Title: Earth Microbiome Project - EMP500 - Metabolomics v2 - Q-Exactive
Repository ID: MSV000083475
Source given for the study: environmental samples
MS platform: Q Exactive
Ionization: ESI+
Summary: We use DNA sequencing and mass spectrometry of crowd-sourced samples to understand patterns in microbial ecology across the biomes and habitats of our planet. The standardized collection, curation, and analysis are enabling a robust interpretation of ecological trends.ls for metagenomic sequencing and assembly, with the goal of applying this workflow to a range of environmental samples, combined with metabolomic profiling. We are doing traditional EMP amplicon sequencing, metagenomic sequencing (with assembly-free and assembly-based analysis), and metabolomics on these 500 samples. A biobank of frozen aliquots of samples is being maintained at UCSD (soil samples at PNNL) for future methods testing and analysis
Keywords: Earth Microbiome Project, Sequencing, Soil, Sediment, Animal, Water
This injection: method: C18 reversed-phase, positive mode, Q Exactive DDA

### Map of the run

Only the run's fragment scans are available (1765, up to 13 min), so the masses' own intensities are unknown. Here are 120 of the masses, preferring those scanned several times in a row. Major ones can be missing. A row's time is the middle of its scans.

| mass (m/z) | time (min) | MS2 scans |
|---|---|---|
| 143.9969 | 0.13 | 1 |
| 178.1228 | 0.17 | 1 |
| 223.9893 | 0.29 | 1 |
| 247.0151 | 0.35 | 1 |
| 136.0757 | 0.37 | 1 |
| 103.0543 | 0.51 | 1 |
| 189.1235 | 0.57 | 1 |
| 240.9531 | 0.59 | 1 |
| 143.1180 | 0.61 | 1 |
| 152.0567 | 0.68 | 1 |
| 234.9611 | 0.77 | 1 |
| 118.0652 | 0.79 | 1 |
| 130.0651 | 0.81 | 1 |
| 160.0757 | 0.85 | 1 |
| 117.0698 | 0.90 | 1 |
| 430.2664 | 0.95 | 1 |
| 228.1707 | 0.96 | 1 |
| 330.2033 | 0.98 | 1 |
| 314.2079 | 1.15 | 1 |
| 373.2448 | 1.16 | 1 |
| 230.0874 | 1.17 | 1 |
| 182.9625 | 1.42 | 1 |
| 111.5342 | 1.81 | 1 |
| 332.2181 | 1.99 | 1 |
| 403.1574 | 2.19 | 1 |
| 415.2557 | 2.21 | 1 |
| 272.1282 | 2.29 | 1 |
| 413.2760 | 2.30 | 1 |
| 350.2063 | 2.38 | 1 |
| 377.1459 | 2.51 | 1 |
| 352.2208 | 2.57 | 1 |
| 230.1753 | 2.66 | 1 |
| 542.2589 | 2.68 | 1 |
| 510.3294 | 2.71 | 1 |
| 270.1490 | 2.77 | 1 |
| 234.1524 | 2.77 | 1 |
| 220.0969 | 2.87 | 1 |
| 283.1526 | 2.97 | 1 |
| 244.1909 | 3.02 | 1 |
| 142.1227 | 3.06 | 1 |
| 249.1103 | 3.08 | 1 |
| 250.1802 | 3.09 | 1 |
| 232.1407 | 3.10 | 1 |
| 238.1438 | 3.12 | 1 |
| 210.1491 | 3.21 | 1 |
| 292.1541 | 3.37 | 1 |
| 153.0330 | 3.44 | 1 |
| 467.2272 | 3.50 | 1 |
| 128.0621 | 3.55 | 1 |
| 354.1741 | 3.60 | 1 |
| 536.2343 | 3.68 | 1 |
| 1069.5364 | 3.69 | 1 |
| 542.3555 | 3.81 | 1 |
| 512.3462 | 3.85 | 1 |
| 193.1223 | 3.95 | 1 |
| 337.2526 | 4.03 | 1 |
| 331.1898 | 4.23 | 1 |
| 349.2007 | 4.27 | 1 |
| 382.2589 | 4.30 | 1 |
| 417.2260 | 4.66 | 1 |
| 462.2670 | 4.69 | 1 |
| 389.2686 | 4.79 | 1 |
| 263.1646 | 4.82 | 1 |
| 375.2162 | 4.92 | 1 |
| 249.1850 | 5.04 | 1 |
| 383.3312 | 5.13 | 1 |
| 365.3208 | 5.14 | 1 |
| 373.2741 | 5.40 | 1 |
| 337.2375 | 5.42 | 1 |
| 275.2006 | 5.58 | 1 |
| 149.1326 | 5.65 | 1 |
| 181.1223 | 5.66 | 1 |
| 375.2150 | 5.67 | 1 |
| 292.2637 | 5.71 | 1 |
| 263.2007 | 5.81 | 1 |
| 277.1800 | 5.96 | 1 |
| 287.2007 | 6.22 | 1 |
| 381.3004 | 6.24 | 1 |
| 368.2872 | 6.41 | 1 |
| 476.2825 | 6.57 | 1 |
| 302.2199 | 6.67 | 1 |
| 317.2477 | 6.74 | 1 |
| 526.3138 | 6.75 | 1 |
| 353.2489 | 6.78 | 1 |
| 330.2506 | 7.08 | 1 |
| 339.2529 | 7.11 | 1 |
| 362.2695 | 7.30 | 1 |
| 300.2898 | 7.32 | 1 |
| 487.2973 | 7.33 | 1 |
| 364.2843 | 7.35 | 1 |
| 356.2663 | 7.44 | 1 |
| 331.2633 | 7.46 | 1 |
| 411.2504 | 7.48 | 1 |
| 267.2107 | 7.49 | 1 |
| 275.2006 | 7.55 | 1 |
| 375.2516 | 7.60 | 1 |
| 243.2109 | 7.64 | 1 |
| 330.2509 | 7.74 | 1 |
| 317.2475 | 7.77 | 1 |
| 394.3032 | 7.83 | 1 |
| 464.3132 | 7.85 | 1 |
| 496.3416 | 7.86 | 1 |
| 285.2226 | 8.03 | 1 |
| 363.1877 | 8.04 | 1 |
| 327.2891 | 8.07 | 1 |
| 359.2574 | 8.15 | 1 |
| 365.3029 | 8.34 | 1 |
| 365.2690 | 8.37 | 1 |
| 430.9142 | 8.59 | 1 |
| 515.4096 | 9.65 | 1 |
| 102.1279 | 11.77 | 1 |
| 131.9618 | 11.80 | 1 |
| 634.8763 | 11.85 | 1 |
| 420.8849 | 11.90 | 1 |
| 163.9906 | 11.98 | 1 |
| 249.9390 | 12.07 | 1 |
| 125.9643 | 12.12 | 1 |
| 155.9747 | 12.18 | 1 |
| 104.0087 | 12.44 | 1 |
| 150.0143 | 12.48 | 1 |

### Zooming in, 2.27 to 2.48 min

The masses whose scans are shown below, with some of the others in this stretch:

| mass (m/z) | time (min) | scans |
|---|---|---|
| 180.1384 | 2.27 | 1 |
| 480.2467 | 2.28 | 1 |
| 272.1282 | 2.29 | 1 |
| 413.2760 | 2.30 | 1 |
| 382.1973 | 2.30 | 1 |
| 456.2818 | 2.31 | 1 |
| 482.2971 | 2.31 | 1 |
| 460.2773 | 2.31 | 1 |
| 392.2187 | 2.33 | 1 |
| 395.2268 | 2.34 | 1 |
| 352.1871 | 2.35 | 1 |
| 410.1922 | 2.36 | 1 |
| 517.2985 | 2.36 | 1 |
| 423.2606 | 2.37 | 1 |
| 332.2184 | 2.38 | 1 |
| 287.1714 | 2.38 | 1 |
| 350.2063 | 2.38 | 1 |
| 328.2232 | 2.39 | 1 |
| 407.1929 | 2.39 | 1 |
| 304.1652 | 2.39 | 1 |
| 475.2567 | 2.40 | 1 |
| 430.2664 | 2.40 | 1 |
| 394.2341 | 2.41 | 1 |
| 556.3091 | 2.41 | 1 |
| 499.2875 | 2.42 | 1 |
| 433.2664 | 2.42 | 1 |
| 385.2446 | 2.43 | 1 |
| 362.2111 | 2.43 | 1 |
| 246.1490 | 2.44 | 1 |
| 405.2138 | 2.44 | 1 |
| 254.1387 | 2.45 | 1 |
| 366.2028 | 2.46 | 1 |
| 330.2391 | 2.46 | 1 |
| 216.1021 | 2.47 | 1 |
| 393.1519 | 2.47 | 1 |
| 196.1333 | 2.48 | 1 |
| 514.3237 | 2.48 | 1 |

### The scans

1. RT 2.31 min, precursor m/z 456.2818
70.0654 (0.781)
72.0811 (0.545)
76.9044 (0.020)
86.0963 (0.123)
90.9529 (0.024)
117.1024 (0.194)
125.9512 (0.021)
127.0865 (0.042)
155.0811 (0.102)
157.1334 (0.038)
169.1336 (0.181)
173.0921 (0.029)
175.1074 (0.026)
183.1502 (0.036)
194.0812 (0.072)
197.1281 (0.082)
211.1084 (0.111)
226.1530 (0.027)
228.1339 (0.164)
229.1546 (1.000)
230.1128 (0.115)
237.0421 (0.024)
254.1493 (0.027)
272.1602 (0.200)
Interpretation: C21H38N5O6+; most likely C21H37N5O6 as [M+H]+. No structure assigned.
Chance of each structure for C21H37N5O6 [M+H]+: CC(C)CC(NC(=O)C1CCCN1C(=O)C(CCC(N)=O)NC(=O)C(N)C(C)C)C(=O)O (in silico), p=0.05; CCC(C)C(NC(=O)C1CCCN1C(=O)C(CCC(N)=O)NC(=O)C(N)C(C)C)C(=O)O (in silico), p=0.05; none of these, p=0.90
Annotated peaks: m/z 70.0654 C4H8N+; m/z 72.0811 C4H10N+; m/z 86.0963 C5H12N+; m/z 117.1024 C5H13N2O+; m/z 127.0865 C6H11N2O+; m/z 155.0811 C7H11N2O2+; m/z 169.1336 C9H17N2O+; m/z 194.0812 C10H12NO3+; m/z 197.1281 C10H17N2O2+; m/z 211.1084 C10H15N2O3+; m/z 228.1339 C10H18N3O3+; m/z 229.1546 C11H21N2O3+; m/z 230.1128 C9H16N3O4+; m/z 272.1602 C12H22N3O4+

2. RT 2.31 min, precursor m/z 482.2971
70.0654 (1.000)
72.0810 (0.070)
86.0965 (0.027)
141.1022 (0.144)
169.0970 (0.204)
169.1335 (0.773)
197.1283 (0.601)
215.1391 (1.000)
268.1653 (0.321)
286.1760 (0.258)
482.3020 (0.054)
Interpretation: C23H40N5O6+; most likely C23H39N5O6 as [M+H]+. No structure assigned. Class: Polypeptides.
Chance of each structure for C23H39N5O6 [M+H]+: CC(NC(=O)C(NC(=O)C1CCCN1)C(C)C)C(=O)N1CCCC1C(=O)NC(C(=O)O)C(C)C (in silico), p=0.07; CC(NC(=O)C1CCCN1C(=O)C(N)C(C)C)C(=O)N1CCCC1C(=O)NC(C(=O)O)C(C)C (in silico), p=0.05; none of these, p=0.88
Annotated peaks: m/z 70.0654 C4H8N+; m/z 72.0810 C4H10N+; m/z 141.1022 C7H13N2O+; m/z 169.0970 C8H13N2O2+; m/z 169.1335 C9H17N2O+; m/z 197.1283 C10H17N2O2+; m/z 215.1391 C10H19N2O3+; m/z 268.1653 C13H22N3O3+; m/z 286.1760 C13H24N3O4+; m/z 482.3020 precursor

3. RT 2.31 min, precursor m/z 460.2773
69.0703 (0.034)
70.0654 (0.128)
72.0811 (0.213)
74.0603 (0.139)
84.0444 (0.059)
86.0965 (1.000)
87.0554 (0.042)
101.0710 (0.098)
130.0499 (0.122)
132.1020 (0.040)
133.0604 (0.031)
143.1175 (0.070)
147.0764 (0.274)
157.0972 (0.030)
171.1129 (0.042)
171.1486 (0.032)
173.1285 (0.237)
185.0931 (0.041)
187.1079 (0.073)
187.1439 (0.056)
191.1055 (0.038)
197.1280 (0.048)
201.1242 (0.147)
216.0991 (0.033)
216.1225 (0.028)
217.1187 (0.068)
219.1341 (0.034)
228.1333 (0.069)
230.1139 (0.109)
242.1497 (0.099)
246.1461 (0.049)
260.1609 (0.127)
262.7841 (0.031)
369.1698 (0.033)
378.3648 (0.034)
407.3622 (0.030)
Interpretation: C20H38N5O7+; most likely C20H37N5O7 as [M+H]+. No structure assigned.
Annotated peaks: m/z 70.0654 C4H8N+; m/z 72.0811 C4H10N+; m/z 74.0603 C3H8NO+; m/z 84.0444 C4H6NO+; m/z 86.0965 C5H12N+; m/z 87.0554 C3H7N2O+; m/z 101.0710 C4H9N2O+; m/z 130.0499 C5H8NO3+; m/z 132.1020 C6H14NO2+; m/z 143.1175 C7H15N2O+; m/z 147.0764 C5H11N2O3+; m/z 171.1129 C8H15N2O2+; m/z 173.1285 C8H17N2O2+; m/z 185.0931 C8H13N2O3+; m/z 187.1079 C8H15N2O3+; m/z 187.1439 C9H19N2O2+; m/z 197.1280 C10H17N2O2+; m/z 201.1242 C9H17N2O3+; m/z 217.1187 C9H17N2O4+; m/z 228.1333 C10H18N3O3+; m/z 230.1139 C9H16N3O4+; m/z 242.1497 C11H20N3O3+; m/z 260.1609 C11H22N3O4+

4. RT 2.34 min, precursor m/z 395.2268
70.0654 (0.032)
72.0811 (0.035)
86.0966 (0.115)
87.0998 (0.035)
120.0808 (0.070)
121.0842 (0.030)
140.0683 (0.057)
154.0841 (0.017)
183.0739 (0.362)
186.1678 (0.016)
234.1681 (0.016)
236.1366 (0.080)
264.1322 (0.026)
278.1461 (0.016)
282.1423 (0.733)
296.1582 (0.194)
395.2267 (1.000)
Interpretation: Tentative composition C17H32N4NaO5+.
Annotated peaks: m/z 70.0654 C4H8N+; m/z 72.0811 C4H10N+; m/z 86.0966 C5H12N+; m/z 120.0808 C8H10N+; m/z 140.0683 C5H11NNaO2+; m/z 183.0739 C6H12N2NaO3+; m/z 236.1366 C10H19N3NaO2+; m/z 282.1423 C11H21N3NaO4+; m/z 296.1582 C12H23N3NaO4+ loss of C5H9NO; m/z 395.2267 precursor

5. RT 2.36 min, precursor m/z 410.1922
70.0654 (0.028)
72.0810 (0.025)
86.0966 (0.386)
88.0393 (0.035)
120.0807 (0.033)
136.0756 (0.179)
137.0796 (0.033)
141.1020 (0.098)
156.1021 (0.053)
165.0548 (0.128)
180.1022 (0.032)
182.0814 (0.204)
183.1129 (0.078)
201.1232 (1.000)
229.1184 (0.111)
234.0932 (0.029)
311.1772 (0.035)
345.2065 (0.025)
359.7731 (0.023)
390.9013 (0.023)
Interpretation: [M+H]+ of C19H27N3O7; a weak lead is Asp-Ile-Tyr, CCC(C)C(NC(=O)C(N)CC(=O)O)C(=O)NC(Cc1ccc(O)cc1)C(=O)O or something close to it.
Chance of each structure for C19H27N3O7 [M+H]+: Asp-Ile-Tyr, CCC(C)C(NC(=O)C(N)CC(=O)O)C(=O)NC(Cc1ccc(O)cc1)C(=O)O, p=0.32; Asp-Leu-Tyr, CC(C)CC(NC(=O)C(N)CC(=O)O)C(=O)NC(Cc1ccc(O)cc1)C(=O)O, p=0.08; none of these, p=0.60
Annotated peaks: m/z 86.0966 C5H12N+; m/z 136.0756 C8H10NO+; m/z 141.1020 C7H13N2O+; m/z 156.1021 C8H14NO2+; m/z 165.0548 C9H9O3+; m/z 182.0814 C9H12NO3+; m/z 183.1129 C9H15N2O2+; m/z 201.1232 C9H17N2O3+; m/z 229.1184 C10H17N2O4+

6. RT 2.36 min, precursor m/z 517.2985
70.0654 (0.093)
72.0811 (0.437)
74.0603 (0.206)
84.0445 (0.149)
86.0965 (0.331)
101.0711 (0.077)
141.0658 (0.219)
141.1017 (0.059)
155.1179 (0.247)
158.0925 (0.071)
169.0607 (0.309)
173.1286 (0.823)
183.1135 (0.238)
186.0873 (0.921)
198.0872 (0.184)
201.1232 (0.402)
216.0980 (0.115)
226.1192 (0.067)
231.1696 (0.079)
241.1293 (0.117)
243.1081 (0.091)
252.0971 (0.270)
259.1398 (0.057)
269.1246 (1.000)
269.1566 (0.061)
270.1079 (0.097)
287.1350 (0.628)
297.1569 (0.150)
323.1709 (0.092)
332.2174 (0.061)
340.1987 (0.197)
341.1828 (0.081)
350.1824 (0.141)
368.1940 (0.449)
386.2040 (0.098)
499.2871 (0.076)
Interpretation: [M+H]+ of C22H40N6O8; a weak lead is CC(C)CC(NC(=O)C(NC(=O)C(NC(=O)C(CC(N)=O)NC(=O)C(C)N)C(C)O)C(C)C)C(=O)O or something close to it.
Chance of each structure for C22H40N6O8 [M+H]+: CC(C)CC(NC(=O)C(NC(=O)C(NC(=O)C(CC(N)=O)NC(=O)C(C)N)C(C)O)C(C)C)C(=O)O, p=0.11; none of these, p=0.89
Annotated peaks: m/z 70.0654 C4H8N+; m/z 72.0811 C4H10N+; m/z 74.0603 C3H8NO+; m/z 84.0445 C4H6NO+; m/z 86.0965 C5H12N+; m/z 101.0711 C4H9N2O+; m/z 141.0658 C6H9N2O2+; m/z 141.1017 C7H13N2O+; m/z 155.1179 C8H15N2O+; m/z 158.0925 C6H12N3O2+; m/z 169.0607 C7H9N2O3+; m/z 173.1286 C8H17N2O2+; m/z 183.1135 C9H15N2O2+; m/z 186.0873 C7H12N3O3+; m/z 198.0872 C8H12N3O3+; m/z 201.1232 C9H17N2O3+; m/z 216.0980 C8H14N3O4+; m/z 226.1192 C10H16N3O3+; m/z 231.1696 C11H23N2O3+; m/z 241.1293 C10H17N4O3+; m/z 252.0971 C11H14N3O4+; m/z 259.1398 C10H19N4O4+; m/z 269.1246 C11H17N4O4+; m/z 269.1566 C7H21N6O5+; m/z 270.1079 C11H16N3O5+; m/z 287.1350 C11H19N4O5+; m/z 297.1569 C15H23NO5+•; m/z 332.2174 C15H30N3O5+; m/z 340.1987 C15H26N5O4+; m/z 341.1828 C15H25N4O5+; m/z 386.2040 C16H28N5O6+; m/z 499.2871 C22H39N6O7+ loss of H2O

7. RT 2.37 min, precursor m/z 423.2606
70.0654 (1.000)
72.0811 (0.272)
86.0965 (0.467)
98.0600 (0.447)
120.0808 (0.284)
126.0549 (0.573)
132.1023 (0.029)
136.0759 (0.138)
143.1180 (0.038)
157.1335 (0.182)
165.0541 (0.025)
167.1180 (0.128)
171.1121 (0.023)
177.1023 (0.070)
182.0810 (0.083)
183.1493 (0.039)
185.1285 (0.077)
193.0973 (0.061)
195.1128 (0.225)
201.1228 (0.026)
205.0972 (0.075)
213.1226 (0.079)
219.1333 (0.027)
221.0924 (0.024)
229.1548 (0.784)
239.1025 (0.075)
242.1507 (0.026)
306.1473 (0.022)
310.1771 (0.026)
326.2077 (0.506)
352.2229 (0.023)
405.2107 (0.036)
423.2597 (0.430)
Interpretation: C21H35N4O5+; most likely C21H34N4O5 as [M+H]+. No structure assigned. Class: Polypeptides.
Chance of each structure for C21H34N4O5 [M+H]+: CCC(C)C(NC(=O)C1CCCN1C(=O)C1CCCN1C(=O)C1CCCN1)C(=O)O (in silico), p=0.17; none of these, p=0.83
Annotated peaks: m/z 70.0654 C4H8N+; m/z 72.0811 C4H10N+; m/z 86.0965 C5H12N+; m/z 98.0600 C5H8NO+; m/z 120.0808 C8H10N+; m/z 126.0549 C6H8NO2+; m/z 136.0759 C8H10NO+; m/z 157.1335 C8H17N2O+; m/z 167.1180 C9H15N2O+; m/z 177.1023 C10H13N2O+; m/z 182.0810 C9H12NO3+; m/z 185.1285 C9H17N2O2+; m/z 193.0973 C10H13N2O2+; m/z 195.1128 C10H15N2O2+; m/z 205.0972 C11H13N2O2+; m/z 213.1226 C10H17N2O3+; m/z 229.1548 C11H21N2O3+; m/z 239.1025 C11H15N2O4+; m/z 326.2077 C16H28N3O4+ loss of C5H7NO; m/z 423.2597 precursor

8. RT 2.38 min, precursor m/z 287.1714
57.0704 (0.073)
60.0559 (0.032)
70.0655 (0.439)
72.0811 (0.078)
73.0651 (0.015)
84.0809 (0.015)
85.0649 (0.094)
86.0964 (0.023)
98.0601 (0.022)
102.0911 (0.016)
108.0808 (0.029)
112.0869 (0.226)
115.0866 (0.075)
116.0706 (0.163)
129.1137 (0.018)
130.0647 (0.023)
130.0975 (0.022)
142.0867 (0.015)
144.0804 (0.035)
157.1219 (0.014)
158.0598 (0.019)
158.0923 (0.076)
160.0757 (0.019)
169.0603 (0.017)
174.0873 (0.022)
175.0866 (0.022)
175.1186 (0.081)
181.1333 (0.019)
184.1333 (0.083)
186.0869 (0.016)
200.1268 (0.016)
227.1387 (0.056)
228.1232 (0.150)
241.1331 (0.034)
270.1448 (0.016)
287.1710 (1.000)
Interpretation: C12H23N4O4+; most likely C12H22N4O4 as [M+H]+. No structure assigned.
Annotated peaks: m/z 57.0704 C4H9+; m/z 70.0655 C4H8N+; m/z 72.0811 C4H10N+; m/z 85.0649 C5H9O+; m/z 86.0964 C5H12N+; m/z 98.0601 C5H8NO+; m/z 108.0808 C7H10N+; m/z 112.0869 C5H10N3+; m/z 115.0866 C5H11N2O+; m/z 116.0706 C5H10NO2+; m/z 129.1137 C5H13N4+; m/z 130.0647 C9H8N+; m/z 130.0975 C5H12N3O+; m/z 144.0804 C10H10N+; m/z 158.0598 C10H8NO+; m/z 158.0923 C6H12N3O2+; m/z 160.0757 C10H10NO+; m/z 174.0873 C6H12N3O3+; m/z 175.0866 C10H11N2O+; m/z 175.1186 C6H15N4O2+; m/z 181.1333 C10H17N2O+; m/z 184.1333 C10H18NO2+; m/z 227.1387 C11H19N2O3+ loss of CH4N2O; m/z 228.1232 C11H18NO4+ loss of CH5N3; m/z 287.1710 precursor

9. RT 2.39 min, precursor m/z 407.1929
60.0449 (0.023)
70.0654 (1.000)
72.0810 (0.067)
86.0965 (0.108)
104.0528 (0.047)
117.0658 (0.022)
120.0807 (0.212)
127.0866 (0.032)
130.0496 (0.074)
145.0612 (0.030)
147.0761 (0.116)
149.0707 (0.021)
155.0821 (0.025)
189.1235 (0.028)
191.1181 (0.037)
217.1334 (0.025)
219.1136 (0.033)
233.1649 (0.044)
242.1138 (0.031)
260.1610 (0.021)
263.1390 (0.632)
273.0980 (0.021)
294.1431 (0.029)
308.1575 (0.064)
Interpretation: C19H27N4O6+; most likely C19H26N4O6 as [M+H]+. No structure assigned. Class: Polypeptides.
Chance of each structure for C19H26N4O6 [M+H]+: NC(CO)C(=O)NCC(=O)N1CCCC1C(=O)NC(Cc1ccccc1)C(=O)O (in silico), p=0.15; none of these, p=0.85
Annotated peaks: m/z 70.0654 C4H8N+; m/z 72.0810 C4H10N+; m/z 86.0965 C5H12N+; m/z 120.0807 C8H10N+; m/z 130.0496 C5H8NO3+; m/z 147.0761 C5H11N2O3+; m/z 233.1649 C14H21N2O+; m/z 263.1390 C14H19N2O3+

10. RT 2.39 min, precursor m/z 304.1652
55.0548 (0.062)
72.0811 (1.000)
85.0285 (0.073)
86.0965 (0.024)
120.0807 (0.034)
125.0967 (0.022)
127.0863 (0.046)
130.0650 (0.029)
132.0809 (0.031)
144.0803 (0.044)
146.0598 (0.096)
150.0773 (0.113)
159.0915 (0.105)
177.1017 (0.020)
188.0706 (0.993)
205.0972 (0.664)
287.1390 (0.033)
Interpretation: Level 2: Val-trp | C16H21N3O3 | [M+H]+ | CC(C)C(N)C(=O)NC(Cc1c[nH]c2ccccc12)C(=O)O.
Annotated peaks: m/z 55.0548 C4H7+; m/z 72.0811 C4H10N+ valine immonium; m/z 86.0965 C5H12N+; m/z 120.0807 C8H10N+; m/z 127.0863 C6H11N2O+; m/z 130.0650 C9H8N+ indolylmethyl (quinolinium); m/z 132.0809 C9H10N+ from *Cc1c[nH]c2ccccc12; m/z 144.0803 C10H10N+; m/z 146.0598 C9H8NO+; m/z 159.0915 C10H11N2+ tryptophan immonium; m/z 188.0706 C11H10NO2+ from *C(Cc1c[nH]c2ccccc12)C(=O)O; m/z 205.0972 C11H13N2O2+ from *NC(Cc1c[nH]c2ccccc12)C(=O)O; m/z 287.1390 C16H19N2O3+ loss of NH3

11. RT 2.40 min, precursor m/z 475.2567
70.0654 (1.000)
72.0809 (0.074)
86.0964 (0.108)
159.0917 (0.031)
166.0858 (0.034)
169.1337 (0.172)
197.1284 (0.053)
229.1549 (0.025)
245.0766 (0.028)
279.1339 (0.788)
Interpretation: Small ions: 169.1337 C9H17N2O+, 86.0964 C5H12N+, 72.0809 C4H10N+, 70.0654 C4H8N+. Possible markers: 70.0654 (proline immonium).

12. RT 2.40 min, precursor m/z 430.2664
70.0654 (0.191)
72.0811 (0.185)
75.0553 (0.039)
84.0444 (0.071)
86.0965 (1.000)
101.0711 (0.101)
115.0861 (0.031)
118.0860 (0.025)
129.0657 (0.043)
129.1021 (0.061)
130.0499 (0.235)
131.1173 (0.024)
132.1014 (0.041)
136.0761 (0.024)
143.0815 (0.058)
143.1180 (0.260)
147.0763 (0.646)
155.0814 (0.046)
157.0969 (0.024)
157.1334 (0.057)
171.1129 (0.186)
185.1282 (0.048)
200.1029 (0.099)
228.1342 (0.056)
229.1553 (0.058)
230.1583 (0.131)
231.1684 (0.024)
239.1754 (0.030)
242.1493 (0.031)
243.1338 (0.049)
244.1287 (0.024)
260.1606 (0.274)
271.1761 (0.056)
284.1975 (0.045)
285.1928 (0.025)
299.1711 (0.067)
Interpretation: C19H36N5O6+; most likely C19H35N5O6 as [M+H]+. No structure assigned.
Annotated peaks: m/z 70.0654 C4H8N+; m/z 72.0811 C4H10N+; m/z 84.0444 C4H6NO+; m/z 86.0965 C5H12N+; m/z 101.0711 C4H9N2O+; m/z 129.0657 C5H9N2O2+; m/z 129.1021 C6H13N2O+; m/z 130.0499 C5H8NO3+; m/z 132.1014 C6H14NO2+; m/z 143.0815 C6H11N2O2+; m/z 143.1180 C7H15N2O+; m/z 147.0763 C5H11N2O3+; m/z 155.0814 C7H11N2O2+; m/z 157.1334 C8H17N2O+; m/z 171.1129 C8H15N2O2+; m/z 185.1282 C9H17N2O2+; m/z 200.1029 C8H14N3O3+; m/z 228.1342 C10H18N3O3+; m/z 229.1553 C11H21N2O3+; m/z 243.1338 C11H19N2O4+; m/z 260.1606 C11H22N3O4+; m/z 271.1761 C12H23N4O3+; m/z 284.1975 C14H26N3O3+; m/z 299.1711 C13H23N4O4+

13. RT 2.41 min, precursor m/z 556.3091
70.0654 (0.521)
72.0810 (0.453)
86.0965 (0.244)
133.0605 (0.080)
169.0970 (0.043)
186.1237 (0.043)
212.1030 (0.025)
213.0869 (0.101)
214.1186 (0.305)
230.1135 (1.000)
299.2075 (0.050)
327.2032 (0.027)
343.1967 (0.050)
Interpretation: C24H42N7O8+; most likely C24H41N7O8 as [M+H]+. No structure assigned.
Annotated peaks: m/z 70.0654 C4H8N+; m/z 72.0810 C4H10N+; m/z 86.0965 C5H12N+; m/z 133.0605 C4H9N2O3+; m/z 169.0970 C8H13N2O2+; m/z 186.1237 C8H16N3O2+; m/z 213.0869 C9H13N2O4+; m/z 214.1186 C9H16N3O3+; m/z 230.1135 C9H16N3O4+; m/z 299.2075 C14H27N4O3+

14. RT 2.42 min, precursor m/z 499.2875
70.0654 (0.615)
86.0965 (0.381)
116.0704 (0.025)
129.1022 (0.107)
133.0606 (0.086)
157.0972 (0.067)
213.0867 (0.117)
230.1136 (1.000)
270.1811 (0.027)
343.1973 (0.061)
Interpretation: Appears at about the same time as scan 6, and the two masses fit one molecule, C22H40N6O8, as [M+H]+ there and [M+H-H2O]+ here. The ion is then C22H39N6O7+.
Annotated peaks: m/z 70.0654 C4H8N+; m/z 86.0965 C5H12N+; m/z 129.1022 C6H13N2O+; m/z 133.0606 C4H9N2O3+; m/z 157.0972 C7H13N2O2+; m/z 213.0867 C9H13N2O4+; m/z 230.1136 C9H16N3O4+; m/z 343.1973 C15H27N4O5+

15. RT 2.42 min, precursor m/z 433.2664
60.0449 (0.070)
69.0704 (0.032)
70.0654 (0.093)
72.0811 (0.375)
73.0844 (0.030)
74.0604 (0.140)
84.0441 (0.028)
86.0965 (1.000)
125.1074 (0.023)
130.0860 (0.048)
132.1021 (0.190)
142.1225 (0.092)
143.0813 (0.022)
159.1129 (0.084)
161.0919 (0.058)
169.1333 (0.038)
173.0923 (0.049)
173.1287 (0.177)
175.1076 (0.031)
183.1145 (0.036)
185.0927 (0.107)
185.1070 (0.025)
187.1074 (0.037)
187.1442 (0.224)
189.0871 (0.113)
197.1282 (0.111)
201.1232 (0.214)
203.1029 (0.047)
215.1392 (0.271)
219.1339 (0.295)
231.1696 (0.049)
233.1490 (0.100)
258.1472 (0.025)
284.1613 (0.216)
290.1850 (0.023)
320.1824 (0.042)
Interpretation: Tentative composition C19H37N4O7+.
Annotated peaks: m/z 60.0449 C2H6NO+; m/z 70.0654 C4H8N+; m/z 72.0811 C4H10N+; m/z 74.0604 C3H8NO+; m/z 86.0965 C5H12N+; m/z 130.0860 C6H12NO2+; m/z 132.1021 C6H14NO2+; m/z 142.1225 C8H16NO+; m/z 159.1129 C7H15N2O2+; m/z 161.0919 C6H13N2O3+; m/z 173.0923 C7H13N2O3+; m/z 173.1287 C8H17N2O2+; m/z 185.0927 C8H13N2O3+; m/z 187.1442 C9H19N2O2+; m/z 189.0871 C7H13N2O4+; m/z 197.1282 C10H17N2O2+; m/z 201.1232 C9H17N2O3+; m/z 203.1029 C8H15N2O4+; m/z 215.1392 C10H19N2O3+; m/z 219.1339 C9H19N2O4+; m/z 231.1696 C11H23N2O3+; m/z 233.1490 C10H21N2O4+; m/z 284.1613 C13H22N3O4+; m/z 320.1824 C13H26N3O6+

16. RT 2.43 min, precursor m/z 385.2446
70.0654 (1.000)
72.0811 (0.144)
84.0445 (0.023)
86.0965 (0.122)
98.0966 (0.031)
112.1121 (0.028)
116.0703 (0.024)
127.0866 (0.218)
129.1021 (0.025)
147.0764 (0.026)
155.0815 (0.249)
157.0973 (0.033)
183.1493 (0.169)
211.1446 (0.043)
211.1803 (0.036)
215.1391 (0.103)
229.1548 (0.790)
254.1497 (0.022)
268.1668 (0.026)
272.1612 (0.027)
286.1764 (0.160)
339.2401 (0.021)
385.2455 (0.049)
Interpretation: C18H33N4O5+; most likely C18H32N4O5 as [M+H]+. No structure assigned.
Chance of each structure for C18H32N4O5 [M+H]+: CC(C)CC(NC(=O)C1CCCN1C(=O)CNC(=O)C(N)C(C)C)C(=O)O (in silico), p=0.04; CCC(C)C(NC(=O)C1CCCN1C(=O)CNC(=O)C(N)C(C)C)C(=O)O (in silico), p=0.04; CCC(C)C(NC(=O)C1CCCN1C(=O)C(NC(=O)CN)C(C)C)C(=O)O (in silico), p=0.03; none of these, p=0.89
Annotated peaks: m/z 70.0654 C4H8N+; m/z 72.0811 C4H10N+; m/z 86.0965 C5H12N+; m/z 127.0866 C6H11N2O+; m/z 155.0815 C7H11N2O2+; m/z 183.1493 C10H19N2O+; m/z 211.1446 C11H19N2O2+; m/z 215.1391 C10H19N2O3+; m/z 229.1548 C11H21N2O3+; m/z 286.1764 C13H24N3O4+ loss of C5H9NO; m/z 385.2455 precursor

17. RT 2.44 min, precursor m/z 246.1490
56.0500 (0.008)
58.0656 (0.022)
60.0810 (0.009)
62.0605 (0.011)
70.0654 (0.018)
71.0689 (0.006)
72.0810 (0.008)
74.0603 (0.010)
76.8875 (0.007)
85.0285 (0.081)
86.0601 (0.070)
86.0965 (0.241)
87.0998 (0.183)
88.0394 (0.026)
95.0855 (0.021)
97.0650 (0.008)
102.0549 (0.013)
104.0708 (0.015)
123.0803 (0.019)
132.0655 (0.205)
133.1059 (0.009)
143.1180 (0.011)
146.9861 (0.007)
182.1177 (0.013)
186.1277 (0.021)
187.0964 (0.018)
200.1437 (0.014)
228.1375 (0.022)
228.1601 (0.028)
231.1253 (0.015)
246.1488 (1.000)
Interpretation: Composition C15H20NO2+; not identified further.
Annotated peaks: m/z 58.0656 C3H8N+; m/z 62.0605 C2H8NO+; m/z 70.0654 C4H8N+; m/z 74.0603 C3H8NO+; m/z 85.0285 C4H5O2+; m/z 86.0601 C4H8NO+; m/z 86.0965 C5H12N+; m/z 88.0394 C3H6NO2+; m/z 95.0855 C7H11+; m/z 102.0549 C4H8NO2+; m/z 104.0708 C4H10NO2+; m/z 123.0803 C8H11O+; m/z 182.1177 C10H16NO2+ loss of C5H4; m/z 186.1277 C13H16N+ loss of C2H4O2; m/z 200.1437 C14H18N+ loss of CH2O2; m/z 228.1375 C15H18NO+ loss of H2O; m/z 246.1488 precursor

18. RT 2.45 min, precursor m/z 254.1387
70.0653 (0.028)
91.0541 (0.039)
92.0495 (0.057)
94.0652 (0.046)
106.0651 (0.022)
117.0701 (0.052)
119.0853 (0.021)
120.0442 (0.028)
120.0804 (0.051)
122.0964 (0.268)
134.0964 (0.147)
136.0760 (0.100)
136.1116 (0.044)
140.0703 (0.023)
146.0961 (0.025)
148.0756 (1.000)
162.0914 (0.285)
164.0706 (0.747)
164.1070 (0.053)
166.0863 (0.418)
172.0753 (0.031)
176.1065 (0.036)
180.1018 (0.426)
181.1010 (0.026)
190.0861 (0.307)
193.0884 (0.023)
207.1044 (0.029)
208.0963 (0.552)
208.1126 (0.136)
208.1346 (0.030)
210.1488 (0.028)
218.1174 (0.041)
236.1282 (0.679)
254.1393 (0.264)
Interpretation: C13H20NO4+; most likely C13H19NO4 as [M+H]+. No structure assigned.
Annotated peaks: m/z 92.0495 C6H6N+; m/z 94.0652 C6H8N+; m/z 117.0701 C9H9+; m/z 120.0804 C8H10N+; m/z 122.0964 C8H12N+; m/z 134.0964 C9H12N+; m/z 136.0760 C8H10NO+; m/z 136.1116 C9H14N+; m/z 148.0756 C9H10NO+; m/z 162.0914 C10H12NO+ loss of C3H8O3; m/z 164.0706 C9H10NO2+ loss of C4H10O2; m/z 164.1070 C10H14NO+ loss of C3H6O3; m/z 166.0863 C9H12NO2+ loss of C4H8O2; m/z 180.1018 C10H14NO2+ loss of C3H6O2; m/z 190.0861 C11H12NO2+; m/z 208.0963 C11H14NO3+ loss of C2H6O; m/z 218.1174 C13H16NO2+ loss of 2 H2O; m/z 236.1282 C13H18NO3+ loss of H2O; m/z 254.1393 precursor

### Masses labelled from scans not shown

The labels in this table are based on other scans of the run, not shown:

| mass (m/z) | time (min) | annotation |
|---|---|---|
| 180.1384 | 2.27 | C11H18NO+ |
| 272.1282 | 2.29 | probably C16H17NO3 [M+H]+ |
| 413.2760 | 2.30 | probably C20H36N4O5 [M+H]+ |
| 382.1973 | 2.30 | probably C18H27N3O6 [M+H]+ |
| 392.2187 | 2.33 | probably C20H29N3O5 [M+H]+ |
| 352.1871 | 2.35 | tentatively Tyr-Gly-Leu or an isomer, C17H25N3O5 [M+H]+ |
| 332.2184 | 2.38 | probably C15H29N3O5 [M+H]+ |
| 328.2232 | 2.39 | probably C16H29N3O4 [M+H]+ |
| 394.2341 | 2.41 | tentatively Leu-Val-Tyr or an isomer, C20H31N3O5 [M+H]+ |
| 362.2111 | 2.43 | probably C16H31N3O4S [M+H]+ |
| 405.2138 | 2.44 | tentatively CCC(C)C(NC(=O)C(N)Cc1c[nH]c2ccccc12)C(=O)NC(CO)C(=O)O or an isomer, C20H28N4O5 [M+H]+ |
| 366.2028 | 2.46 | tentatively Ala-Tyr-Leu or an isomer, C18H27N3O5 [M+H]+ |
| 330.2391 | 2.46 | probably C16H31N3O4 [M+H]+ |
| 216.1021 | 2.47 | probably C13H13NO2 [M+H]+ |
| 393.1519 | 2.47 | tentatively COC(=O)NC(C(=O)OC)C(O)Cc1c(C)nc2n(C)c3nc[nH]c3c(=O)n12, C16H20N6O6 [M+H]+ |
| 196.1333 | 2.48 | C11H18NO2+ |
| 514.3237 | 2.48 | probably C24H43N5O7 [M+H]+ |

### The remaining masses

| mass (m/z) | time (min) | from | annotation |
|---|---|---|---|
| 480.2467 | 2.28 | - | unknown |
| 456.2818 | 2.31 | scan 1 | probably C21H37N5O6 [M+H]+ |
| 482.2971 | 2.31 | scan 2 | probably C23H39N5O6 [M+H]+ |
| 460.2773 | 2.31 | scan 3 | probably C20H37N5O7 [M+H]+ |
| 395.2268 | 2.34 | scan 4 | tentatively C17H32N4NaO5+ |
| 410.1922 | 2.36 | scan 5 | tentatively Asp-Ile-Tyr or an isomer, C19H27N3O7 [M+H]+ |
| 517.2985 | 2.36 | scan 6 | tentatively CC(C)CC(NC(=O)C(NC(=O)C(NC(=O)C(CC(N)=O)NC(=O)C(C)N)C(C)O)C(C)C)C(=O)O or an isomer, C22H40N6O8 [M+H]+ |
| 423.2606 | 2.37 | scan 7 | probably C21H34N4O5 [M+H]+ |
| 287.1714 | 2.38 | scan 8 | probably C12H22N4O4 [M+H]+ |
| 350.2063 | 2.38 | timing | probably [M+Na]+ of the molecule that gives 328.2232 (C16H29N3O4) |
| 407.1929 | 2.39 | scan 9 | probably C19H26N4O6 [M+H]+ |
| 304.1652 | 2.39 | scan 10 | putatively Val-trp, C16H21N3O3 [M+H]+ |
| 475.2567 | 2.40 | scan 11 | unknown |
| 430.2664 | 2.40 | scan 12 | probably C19H35N5O6 [M+H]+ |
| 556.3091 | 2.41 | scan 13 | probably C24H41N7O8 [M+H]+ |
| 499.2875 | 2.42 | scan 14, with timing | probably [M+H-H2O]+ of the molecule that gives 517.2985 (C22H40N6O8) |
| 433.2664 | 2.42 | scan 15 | tentatively C19H37N4O7+ |
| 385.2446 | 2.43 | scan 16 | probably C18H32N4O5 [M+H]+ |
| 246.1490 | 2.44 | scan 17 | C15H20NO2+ |
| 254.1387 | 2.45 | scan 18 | probably C13H19NO4 [M+H]+ |

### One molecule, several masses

- At 2.36 min, 2 masses probably come from one molecule, tentatively CC(C)CC(NC(=O)C(NC(=O)C(NC(=O)C(CC(N)=O)NC(=O)C(C)N)C(C)O)C(C)C)C(=O)O or an isomer (C22H40N6O8): 517.2985 [M+H]+ and 499.2875 [M+H-H2O]+.
- At 2.39 min, 2 masses probably come from one molecule, C16H29N3O4: 328.2232 [M+H]+ and 350.2063 [M+Na]+.